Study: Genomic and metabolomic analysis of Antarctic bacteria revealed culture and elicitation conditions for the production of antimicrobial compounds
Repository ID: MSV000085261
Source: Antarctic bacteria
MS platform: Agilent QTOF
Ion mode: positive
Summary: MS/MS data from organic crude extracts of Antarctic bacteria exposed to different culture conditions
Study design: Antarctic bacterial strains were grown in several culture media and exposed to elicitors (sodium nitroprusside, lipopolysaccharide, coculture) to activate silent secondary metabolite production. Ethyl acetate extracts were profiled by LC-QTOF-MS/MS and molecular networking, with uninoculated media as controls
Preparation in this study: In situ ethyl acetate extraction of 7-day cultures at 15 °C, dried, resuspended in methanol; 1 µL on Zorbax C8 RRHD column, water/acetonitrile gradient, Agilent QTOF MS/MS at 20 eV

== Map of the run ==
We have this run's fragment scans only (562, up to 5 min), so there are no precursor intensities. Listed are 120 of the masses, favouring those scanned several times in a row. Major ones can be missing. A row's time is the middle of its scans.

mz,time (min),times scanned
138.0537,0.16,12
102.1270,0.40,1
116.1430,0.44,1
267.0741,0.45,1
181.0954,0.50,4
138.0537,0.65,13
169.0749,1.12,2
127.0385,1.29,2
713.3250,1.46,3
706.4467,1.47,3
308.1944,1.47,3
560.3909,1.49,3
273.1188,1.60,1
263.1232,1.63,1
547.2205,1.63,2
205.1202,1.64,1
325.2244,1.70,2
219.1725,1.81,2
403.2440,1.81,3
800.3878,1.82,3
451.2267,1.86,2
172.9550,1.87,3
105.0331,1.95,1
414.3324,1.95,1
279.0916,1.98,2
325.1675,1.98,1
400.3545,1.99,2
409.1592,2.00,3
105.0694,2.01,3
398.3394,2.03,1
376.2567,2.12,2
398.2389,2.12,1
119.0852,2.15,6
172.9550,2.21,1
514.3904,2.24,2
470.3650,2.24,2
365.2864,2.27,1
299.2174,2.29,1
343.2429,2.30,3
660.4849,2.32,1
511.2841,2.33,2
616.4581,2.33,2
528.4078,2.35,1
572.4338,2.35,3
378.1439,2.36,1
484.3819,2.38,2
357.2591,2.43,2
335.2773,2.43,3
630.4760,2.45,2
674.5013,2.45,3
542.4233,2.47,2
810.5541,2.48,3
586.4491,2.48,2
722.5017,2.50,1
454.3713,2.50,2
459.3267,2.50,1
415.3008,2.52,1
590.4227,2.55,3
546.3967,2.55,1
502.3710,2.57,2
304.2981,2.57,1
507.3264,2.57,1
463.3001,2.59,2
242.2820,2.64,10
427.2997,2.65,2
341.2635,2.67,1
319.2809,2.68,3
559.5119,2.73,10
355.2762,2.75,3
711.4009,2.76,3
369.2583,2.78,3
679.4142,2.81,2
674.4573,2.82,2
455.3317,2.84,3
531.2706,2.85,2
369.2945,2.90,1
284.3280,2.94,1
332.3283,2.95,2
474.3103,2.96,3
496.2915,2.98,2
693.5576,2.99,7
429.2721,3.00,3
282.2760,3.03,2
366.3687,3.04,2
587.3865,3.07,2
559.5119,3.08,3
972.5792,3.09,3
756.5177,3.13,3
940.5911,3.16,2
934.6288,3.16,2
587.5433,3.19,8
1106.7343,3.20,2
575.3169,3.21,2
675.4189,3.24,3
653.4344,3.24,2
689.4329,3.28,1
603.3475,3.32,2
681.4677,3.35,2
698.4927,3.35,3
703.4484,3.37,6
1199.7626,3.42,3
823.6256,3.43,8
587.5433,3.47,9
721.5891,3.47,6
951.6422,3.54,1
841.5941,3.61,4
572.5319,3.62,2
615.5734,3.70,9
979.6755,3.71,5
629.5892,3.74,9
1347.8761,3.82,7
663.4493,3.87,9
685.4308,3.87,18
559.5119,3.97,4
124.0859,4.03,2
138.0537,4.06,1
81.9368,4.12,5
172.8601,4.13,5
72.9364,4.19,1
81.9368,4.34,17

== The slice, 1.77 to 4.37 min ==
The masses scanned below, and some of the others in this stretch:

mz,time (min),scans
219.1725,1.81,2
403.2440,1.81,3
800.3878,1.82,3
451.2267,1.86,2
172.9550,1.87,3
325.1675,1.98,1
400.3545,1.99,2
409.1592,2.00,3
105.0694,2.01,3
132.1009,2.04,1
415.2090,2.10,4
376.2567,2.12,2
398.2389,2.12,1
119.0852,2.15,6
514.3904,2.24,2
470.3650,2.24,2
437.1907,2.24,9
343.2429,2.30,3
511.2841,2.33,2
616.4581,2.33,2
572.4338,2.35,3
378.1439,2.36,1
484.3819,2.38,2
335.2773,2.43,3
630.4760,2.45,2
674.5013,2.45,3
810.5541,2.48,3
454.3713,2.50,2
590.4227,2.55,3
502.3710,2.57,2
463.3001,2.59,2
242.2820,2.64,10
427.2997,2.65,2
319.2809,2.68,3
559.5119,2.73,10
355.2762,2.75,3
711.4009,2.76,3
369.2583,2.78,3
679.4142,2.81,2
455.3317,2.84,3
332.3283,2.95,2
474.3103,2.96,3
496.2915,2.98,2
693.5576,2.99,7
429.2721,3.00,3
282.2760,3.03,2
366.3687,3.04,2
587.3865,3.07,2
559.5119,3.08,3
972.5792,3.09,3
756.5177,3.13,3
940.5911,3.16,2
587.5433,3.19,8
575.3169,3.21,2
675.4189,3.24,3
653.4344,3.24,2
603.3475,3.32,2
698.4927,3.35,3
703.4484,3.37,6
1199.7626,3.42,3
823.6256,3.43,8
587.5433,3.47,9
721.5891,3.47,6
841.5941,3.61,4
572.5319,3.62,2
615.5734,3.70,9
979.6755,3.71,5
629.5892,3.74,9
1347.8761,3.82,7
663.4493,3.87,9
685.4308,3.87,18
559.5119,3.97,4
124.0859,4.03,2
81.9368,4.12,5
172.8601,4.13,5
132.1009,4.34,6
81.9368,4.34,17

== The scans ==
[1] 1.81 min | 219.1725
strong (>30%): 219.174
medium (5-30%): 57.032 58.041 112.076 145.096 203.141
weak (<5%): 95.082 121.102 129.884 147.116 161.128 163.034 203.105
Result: Composition C15H23O+; not identified further. This scan alone may not settle the call.

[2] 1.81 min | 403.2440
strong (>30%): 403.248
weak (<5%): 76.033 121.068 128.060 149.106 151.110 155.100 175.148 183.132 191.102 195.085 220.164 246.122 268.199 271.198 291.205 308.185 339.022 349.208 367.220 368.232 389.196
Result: Ion formula probably C24H35O5+. This scan alone may not settle the call.

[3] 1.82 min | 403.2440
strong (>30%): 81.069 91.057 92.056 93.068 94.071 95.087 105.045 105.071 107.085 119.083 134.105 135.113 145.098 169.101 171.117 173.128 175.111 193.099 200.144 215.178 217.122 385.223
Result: Ion formula probably C24H35O5+. Much of the strong signal is not assigned to this ion.

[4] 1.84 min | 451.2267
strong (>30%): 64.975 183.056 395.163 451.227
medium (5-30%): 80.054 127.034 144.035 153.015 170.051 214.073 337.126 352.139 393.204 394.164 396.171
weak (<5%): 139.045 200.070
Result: Composition C22H36NaO8+; not identified further. This ion alone may not settle the call.

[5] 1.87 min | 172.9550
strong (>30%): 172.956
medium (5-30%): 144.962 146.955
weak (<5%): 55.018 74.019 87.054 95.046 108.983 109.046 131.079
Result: Ion formula probably C7H3Cl2O+. This scan alone may not settle the call.

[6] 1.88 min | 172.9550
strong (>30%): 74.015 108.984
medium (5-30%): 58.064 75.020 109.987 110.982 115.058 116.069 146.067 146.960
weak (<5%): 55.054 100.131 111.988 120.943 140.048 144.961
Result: Ion formula probably C7H3Cl2O+. May be an in-source fragment. (p = 0.78).
Assigned peaks:
m/z 144.961 C6H3Cl2+ (CO lost)

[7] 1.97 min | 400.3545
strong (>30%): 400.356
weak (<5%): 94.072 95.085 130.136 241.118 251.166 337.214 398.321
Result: Composition C27H46NO+; not identified further. This scan alone may not settle the call.

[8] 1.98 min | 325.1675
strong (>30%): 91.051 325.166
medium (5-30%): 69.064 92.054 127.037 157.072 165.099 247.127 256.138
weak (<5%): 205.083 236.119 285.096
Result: Formula candidates: C15H25N4O2S+ 0.11.

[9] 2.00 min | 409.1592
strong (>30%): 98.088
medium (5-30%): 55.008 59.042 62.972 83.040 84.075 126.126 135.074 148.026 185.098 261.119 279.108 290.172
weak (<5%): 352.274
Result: Ion formula probably C22H26NaO6+. This scan alone may not settle the call. Much of the strong signal is not assigned to this ion.

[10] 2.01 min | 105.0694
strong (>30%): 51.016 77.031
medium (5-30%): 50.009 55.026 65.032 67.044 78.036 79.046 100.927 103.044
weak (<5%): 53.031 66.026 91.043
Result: Ion formula probably C8H9+. This scan alone may not settle the call. Much of the strong signal is not assigned to this ion.

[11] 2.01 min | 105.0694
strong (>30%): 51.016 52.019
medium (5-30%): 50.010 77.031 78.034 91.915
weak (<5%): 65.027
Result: Ion formula probably C8H9+. This scan alone may not settle the call. Much of the strong signal is not assigned to this ion.

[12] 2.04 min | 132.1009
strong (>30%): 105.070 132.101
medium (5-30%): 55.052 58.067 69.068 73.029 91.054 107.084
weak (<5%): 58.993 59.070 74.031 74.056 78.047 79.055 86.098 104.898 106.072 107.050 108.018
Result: Composition C6H14NO2+; not identified further. This scan alone may not settle the call.

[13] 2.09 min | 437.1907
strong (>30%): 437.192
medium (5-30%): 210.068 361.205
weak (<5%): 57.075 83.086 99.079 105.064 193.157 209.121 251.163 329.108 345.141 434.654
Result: Ion formula probably C24H30NaO6+. This ion alone may not settle the call.

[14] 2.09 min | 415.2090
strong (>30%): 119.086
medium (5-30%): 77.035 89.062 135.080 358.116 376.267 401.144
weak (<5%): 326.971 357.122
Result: Ion formula probably C22H32NaO6+. (p = 0.66).
Assigned peaks:
m/z 135.080 C9H11O+
m/z 119.086 C9H11+

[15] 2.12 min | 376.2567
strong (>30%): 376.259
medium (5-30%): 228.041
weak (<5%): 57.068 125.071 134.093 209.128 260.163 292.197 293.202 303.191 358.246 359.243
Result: Ion formula probably C21H34N3O3+. (p = 0.72).
Assigned peaks:
m/z 376.259 C21H34N3O3+ precursor
m/z 358.246 C21H32N3O2+ (H2O lost)
m/z 303.191 C19H27O3+ (C2H7N3 lost)
m/z 293.202 C20H25N2+
m/z 260.163 C16H22NO2+
m/z 209.128 C11H17N2O2+
m/z 134.093 C4H12N3O2+
m/z 125.071 C6H9N2O+
m/z 57.068 C4H9+

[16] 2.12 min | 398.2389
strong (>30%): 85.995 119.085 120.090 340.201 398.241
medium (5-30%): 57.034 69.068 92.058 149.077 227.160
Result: [M+Na]+ of C21H33N3O3; best candidate, uncertain: CC(C)(C)C(=O)Nc1cc(NC(=O)C(C)(C)C)cc(NC(=O)C(C)(C)C)c1. This ion alone may not settle the call. (p = 0.65).
Assigned peaks:
m/z 398.241 C21H33N3NaO3+ precursor
m/z 227.160 C11H24NaO3+
m/z 119.085 C9H11+
m/z 69.068 C5H9+
m/z 57.034 C3H5O+

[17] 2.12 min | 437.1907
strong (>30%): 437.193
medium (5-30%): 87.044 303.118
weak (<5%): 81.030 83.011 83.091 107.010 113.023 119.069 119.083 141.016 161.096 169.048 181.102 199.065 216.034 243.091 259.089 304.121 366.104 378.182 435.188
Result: Ion formula probably C24H30NaO6+. This ion alone may not settle the call. (p = 0.76).
Assigned peaks:
m/z 303.118 C15H20NaO5+
m/z 181.102 C14H13+
m/z 161.096 C11H13O+
m/z 119.069 C5H11O3+
m/z 113.023 C5H5O3+
m/z 107.010 C4H4NaO2+
m/z 87.044 C4H7O2+
m/z 83.011 C2H4NaO2+
m/z 81.030 C3H6NaO+

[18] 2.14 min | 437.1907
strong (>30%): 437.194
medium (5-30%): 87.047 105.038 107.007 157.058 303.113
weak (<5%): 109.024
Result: Ion formula probably C24H30NaO6+. This ion alone may not settle the call.

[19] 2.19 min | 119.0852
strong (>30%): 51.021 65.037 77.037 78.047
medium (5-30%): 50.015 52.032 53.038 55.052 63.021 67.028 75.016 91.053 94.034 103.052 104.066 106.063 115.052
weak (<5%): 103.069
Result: Composition C9H11+; not identified further. This scan alone may not settle the call. Much of the strong signal is not assigned to this ion.

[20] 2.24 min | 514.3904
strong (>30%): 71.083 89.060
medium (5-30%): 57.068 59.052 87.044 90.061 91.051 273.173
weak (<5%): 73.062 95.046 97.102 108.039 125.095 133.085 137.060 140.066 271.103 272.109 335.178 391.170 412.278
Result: Likely formula C25H52O9 ([M+NH4]+, ion C25H56NO9+). This scan alone may not settle the call. (p = 0.70).
Ranked candidates for C25H52O9 [M+NH4]+:
30% CCCCCCCCCOCCOCCOCCOCCOCCOCCOCCOCCO
3% CCCCCCCCCC(O)COCCOCCOCCOCCOCCOCCOCCO
67% other
Assigned peaks:
m/z 125.095 C8H13O+
m/z 89.060 C4H9O2+
m/z 87.044 C4H7O2+

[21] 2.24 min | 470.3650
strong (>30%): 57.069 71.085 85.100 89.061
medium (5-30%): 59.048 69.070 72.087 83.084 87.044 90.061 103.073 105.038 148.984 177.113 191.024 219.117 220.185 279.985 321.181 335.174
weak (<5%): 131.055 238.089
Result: [M+NH4]+ of C23H48O8; a weak lead is CCCCCCCCCOCCOCCOCCOCCOCCOCCOCCO or something close to it. (p = 0.52). Likely class: Organooxygen compounds.
Ranked candidates for C23H48O8 [M+NH4]+:
41% CCCCCCCCCOCCOCCOCCOCCOCCOCCOCCO
3% CCC(C)CCCCCOCCOCCOCCOCCOCCOCCOCCO (in silico)
3% CC(C)CCCCCCOCCOCCOCCOCCOCCOCCOCCO (in silico)
53% other
Assigned peaks:
m/z 87.044 C4H7O2+
m/z 85.100 C6H13+
m/z 83.084 C6H11+
m/z 71.085 C5H11+
m/z 69.070 C5H9+
m/z 59.048 C3H7O+
m/z 57.069 C4H9+

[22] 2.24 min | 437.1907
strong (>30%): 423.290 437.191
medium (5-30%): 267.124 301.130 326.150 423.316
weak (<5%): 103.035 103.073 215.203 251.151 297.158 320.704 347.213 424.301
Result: Ion formula probably C24H30NaO6+. This ion alone may not settle the call.

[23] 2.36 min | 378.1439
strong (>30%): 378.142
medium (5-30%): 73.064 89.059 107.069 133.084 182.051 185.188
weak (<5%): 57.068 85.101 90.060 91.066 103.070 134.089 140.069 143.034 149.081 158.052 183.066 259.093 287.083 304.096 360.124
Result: Neutral losses: C3H9NO2 to 287.083. Small ions: 107.069 C4H11O3+, 89.059 C4H9O2+, 85.101 C6H13+.

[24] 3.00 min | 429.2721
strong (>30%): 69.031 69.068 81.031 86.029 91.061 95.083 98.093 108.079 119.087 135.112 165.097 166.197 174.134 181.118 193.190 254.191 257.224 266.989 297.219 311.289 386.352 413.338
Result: Small ions: 69.068 C5H9+.

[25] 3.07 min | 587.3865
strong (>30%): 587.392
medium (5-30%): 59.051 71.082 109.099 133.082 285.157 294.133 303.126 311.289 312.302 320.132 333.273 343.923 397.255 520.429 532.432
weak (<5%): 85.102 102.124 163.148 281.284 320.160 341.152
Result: Small ions: 163.148 C12H19+, 85.102 C6H13+.

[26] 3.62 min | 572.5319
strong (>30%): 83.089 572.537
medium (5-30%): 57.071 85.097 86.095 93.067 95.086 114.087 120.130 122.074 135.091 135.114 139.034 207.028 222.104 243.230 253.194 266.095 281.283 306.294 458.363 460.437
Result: Small ions: 95.086 C7H11+, 86.095 C5H12N+, 57.071 C4H9+.

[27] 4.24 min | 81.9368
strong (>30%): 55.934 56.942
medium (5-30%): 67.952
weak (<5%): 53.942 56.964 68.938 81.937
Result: Reads as inorganic or metal-containing ion. (p = 0.80)

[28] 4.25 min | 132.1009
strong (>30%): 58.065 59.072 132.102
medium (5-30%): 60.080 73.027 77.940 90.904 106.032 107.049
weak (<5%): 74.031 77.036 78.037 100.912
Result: [M+H]+ of C6H13NO2; a weak lead is Beta-alanine betaine, C[N+](C)(C)CCC(=O)[O-] or something close to it. (p = 0.52).
Ranked candidates for C6H13NO2 [M+H]+:
45% Beta-alanine betaine, C[N+](C)(C)CCC(=O)[O-]
55% other
Assigned peaks:
m/z 132.102 C6H14NO2+ precursor
m/z 73.027 C3H5O2+ (C3H9N lost)
m/z 60.080 C3H10N+ (C3H4O2 lost)
m/z 58.065 C3H8N+ (C3H6O2 lost)

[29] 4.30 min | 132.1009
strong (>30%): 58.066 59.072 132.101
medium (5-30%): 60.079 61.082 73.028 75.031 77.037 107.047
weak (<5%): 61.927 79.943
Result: [M+H]+ of C6H13NO2; a weak lead is Beta-alanine betaine, C[N+](C)(C)CCC(=O)[O-] or something close to it. (p = 0.52).
Ranked candidates for C6H13NO2 [M+H]+:
45% Beta-alanine betaine, C[N+](C)(C)CCC(=O)[O-]
55% other
Assigned peaks:
m/z 132.101 C6H14NO2+ precursor
m/z 73.028 C3H5O2+ (C3H9N lost)
m/z 60.079 C3H10N+ (C3H4O2 lost)
m/z 58.066 C3H8N+ (C3H6O2 lost)

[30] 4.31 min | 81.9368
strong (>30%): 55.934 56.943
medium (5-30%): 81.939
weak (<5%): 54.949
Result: Reads as inorganic or metal-containing ion. (p = 0.80)

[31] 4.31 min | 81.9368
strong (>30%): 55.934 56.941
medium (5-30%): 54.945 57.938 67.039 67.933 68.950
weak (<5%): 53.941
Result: Reads as inorganic or metal-containing ion. (p = 0.80)

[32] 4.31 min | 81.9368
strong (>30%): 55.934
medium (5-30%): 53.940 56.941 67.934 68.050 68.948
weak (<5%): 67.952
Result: Reads as inorganic or metal-containing ion. (p = 0.80)

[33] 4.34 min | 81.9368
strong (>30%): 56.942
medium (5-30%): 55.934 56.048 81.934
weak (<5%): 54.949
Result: Reads as inorganic or metal-containing ion. This scan alone may not settle the call. (p = 0.78)

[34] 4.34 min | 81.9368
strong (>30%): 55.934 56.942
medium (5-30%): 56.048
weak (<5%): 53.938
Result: Reads as inorganic or metal-containing ion. (p = 0.80)

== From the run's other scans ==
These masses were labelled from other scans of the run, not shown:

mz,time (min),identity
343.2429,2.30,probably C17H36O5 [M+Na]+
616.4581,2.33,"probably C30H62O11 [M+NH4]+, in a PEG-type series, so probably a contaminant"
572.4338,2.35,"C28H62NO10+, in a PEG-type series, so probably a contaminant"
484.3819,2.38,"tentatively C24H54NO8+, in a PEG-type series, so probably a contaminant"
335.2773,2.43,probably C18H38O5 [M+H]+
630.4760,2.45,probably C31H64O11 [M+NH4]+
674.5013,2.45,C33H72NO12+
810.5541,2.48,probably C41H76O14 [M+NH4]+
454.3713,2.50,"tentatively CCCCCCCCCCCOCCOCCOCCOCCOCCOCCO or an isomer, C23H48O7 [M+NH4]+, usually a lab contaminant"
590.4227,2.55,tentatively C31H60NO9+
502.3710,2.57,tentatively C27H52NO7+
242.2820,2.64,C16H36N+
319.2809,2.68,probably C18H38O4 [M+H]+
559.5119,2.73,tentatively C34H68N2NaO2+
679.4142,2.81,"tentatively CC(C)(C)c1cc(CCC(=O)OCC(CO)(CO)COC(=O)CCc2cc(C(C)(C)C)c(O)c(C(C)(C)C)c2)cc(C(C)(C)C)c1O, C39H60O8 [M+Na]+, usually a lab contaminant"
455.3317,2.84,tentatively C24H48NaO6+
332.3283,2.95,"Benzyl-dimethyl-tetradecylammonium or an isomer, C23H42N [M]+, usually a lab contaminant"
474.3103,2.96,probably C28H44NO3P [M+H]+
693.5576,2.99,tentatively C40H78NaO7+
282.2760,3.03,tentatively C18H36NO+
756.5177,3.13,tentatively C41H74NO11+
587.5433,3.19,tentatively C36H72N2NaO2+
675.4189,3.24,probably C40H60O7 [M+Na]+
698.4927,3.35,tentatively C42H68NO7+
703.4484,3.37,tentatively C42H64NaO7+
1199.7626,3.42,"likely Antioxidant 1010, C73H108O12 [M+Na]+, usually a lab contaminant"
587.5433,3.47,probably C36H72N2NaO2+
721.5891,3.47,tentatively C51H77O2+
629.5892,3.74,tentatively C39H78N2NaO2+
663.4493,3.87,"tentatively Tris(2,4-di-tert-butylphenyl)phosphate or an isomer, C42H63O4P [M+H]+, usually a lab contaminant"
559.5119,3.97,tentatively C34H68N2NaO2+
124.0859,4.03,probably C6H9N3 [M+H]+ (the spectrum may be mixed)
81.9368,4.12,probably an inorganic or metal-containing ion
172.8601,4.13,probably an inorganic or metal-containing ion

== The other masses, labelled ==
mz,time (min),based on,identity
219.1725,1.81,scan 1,probably C15H23O+
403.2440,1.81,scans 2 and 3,tentatively C24H35O5+
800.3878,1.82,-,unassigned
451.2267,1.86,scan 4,probably C22H36NaO8+
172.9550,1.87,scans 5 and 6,tentatively C7H3Cl2O+
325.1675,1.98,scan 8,unassigned
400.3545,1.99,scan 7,probably C27H46NO+
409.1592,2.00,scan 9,tentatively C22H26NaO6+ (the spectrum may be mixed)
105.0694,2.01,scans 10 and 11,tentatively C8H9+ (the spectrum may be mixed)
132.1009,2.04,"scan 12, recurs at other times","probably C6H14NO2+ (perhaps background, or a peak's tail)"
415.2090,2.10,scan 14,tentatively C22H32NaO6+
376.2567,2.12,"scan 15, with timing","probably [M+H]+ of the molecule that gives 398.2389 (C21H33N3O3), usually a lab contaminant"
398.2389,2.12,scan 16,"tentatively CC(C)(C)C(=O)Nc1cc(NC(=O)C(C)(C)C)cc(NC(=O)C(C)(C)C)c1, C21H33N3O3 [M+Na]+, usually a lab contaminant"
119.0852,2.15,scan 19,probably C9H11+ (the spectrum may be mixed)
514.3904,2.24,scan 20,probably C25H52O9 [M+NH4]+
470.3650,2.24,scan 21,"tentatively CCCCCCCCCOCCOCCOCCOCCOCCOCCOCCO or an isomer, C23H48O8 [M+NH4]+, usually a lab contaminant"
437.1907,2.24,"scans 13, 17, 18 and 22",tentatively C24H30NaO6+
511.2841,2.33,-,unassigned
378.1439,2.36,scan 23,unassigned
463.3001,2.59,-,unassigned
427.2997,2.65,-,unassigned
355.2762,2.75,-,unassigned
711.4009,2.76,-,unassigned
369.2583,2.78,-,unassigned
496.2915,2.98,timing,probably [M+Na]+ of the molecule that gives 474.3103 (C28H44NO3P)
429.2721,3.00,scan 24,unassigned
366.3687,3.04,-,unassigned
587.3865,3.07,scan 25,unassigned
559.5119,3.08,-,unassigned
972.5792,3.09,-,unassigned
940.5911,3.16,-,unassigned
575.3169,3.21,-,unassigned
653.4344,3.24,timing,probably [M+H]+ of the molecule that gives 675.4189 (C40H60O7)
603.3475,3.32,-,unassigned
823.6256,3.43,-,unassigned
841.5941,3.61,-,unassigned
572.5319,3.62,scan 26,unassigned
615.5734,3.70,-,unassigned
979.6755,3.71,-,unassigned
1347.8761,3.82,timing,"probably [2M+Na]+ of the molecule that gives 663.4493 (tentatively Tris(2,4-di-tert-butylphenyl)phosphate or an isomer), usually a lab contaminant"
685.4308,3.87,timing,"probably [M+Na]+ of the molecule that gives 663.4493 (tentatively Tris(2,4-di-tert-butylphenyl)phosphate or an isomer), usually a lab contaminant"
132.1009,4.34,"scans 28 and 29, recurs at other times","tentatively Beta-alanine betaine or an isomer, C6H13NO2 [M+H]+ (perhaps background, or a peak's tail)"
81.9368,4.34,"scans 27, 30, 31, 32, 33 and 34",probably an inorganic or metal-containing ion

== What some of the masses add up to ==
- At 2.12 min, 2 masses probably come from one molecule, tentatively CC(C)(C)C(=O)Nc1cc(NC(=O)C(C)(C)C)cc(NC(=O)C(C)(C)C)c1 (C21H33N3O3), usually a lab contaminant: 398.2389 [M+Na]+ and 376.2567 [M+H]+.
- At 2.96 min, 2 masses probably come from one molecule, C28H44NO3P: 474.3103 [M+H]+ and 496.2915 [M+Na]+.
- At 3.24 min, 2 masses probably come from one molecule, C40H60O7: 675.4189 [M+Na]+ and 653.4344 [M+H]+.
- At 3.87 min, 3 masses probably come from one molecule, tentatively Tris(2,4-di-tert-butylphenyl)phosphate or an isomer (C42H63O4P), usually a lab contaminant: 663.4493 [M+H]+, 685.4308 [M+Na]+ and 1347.8761 [2M+Na]+.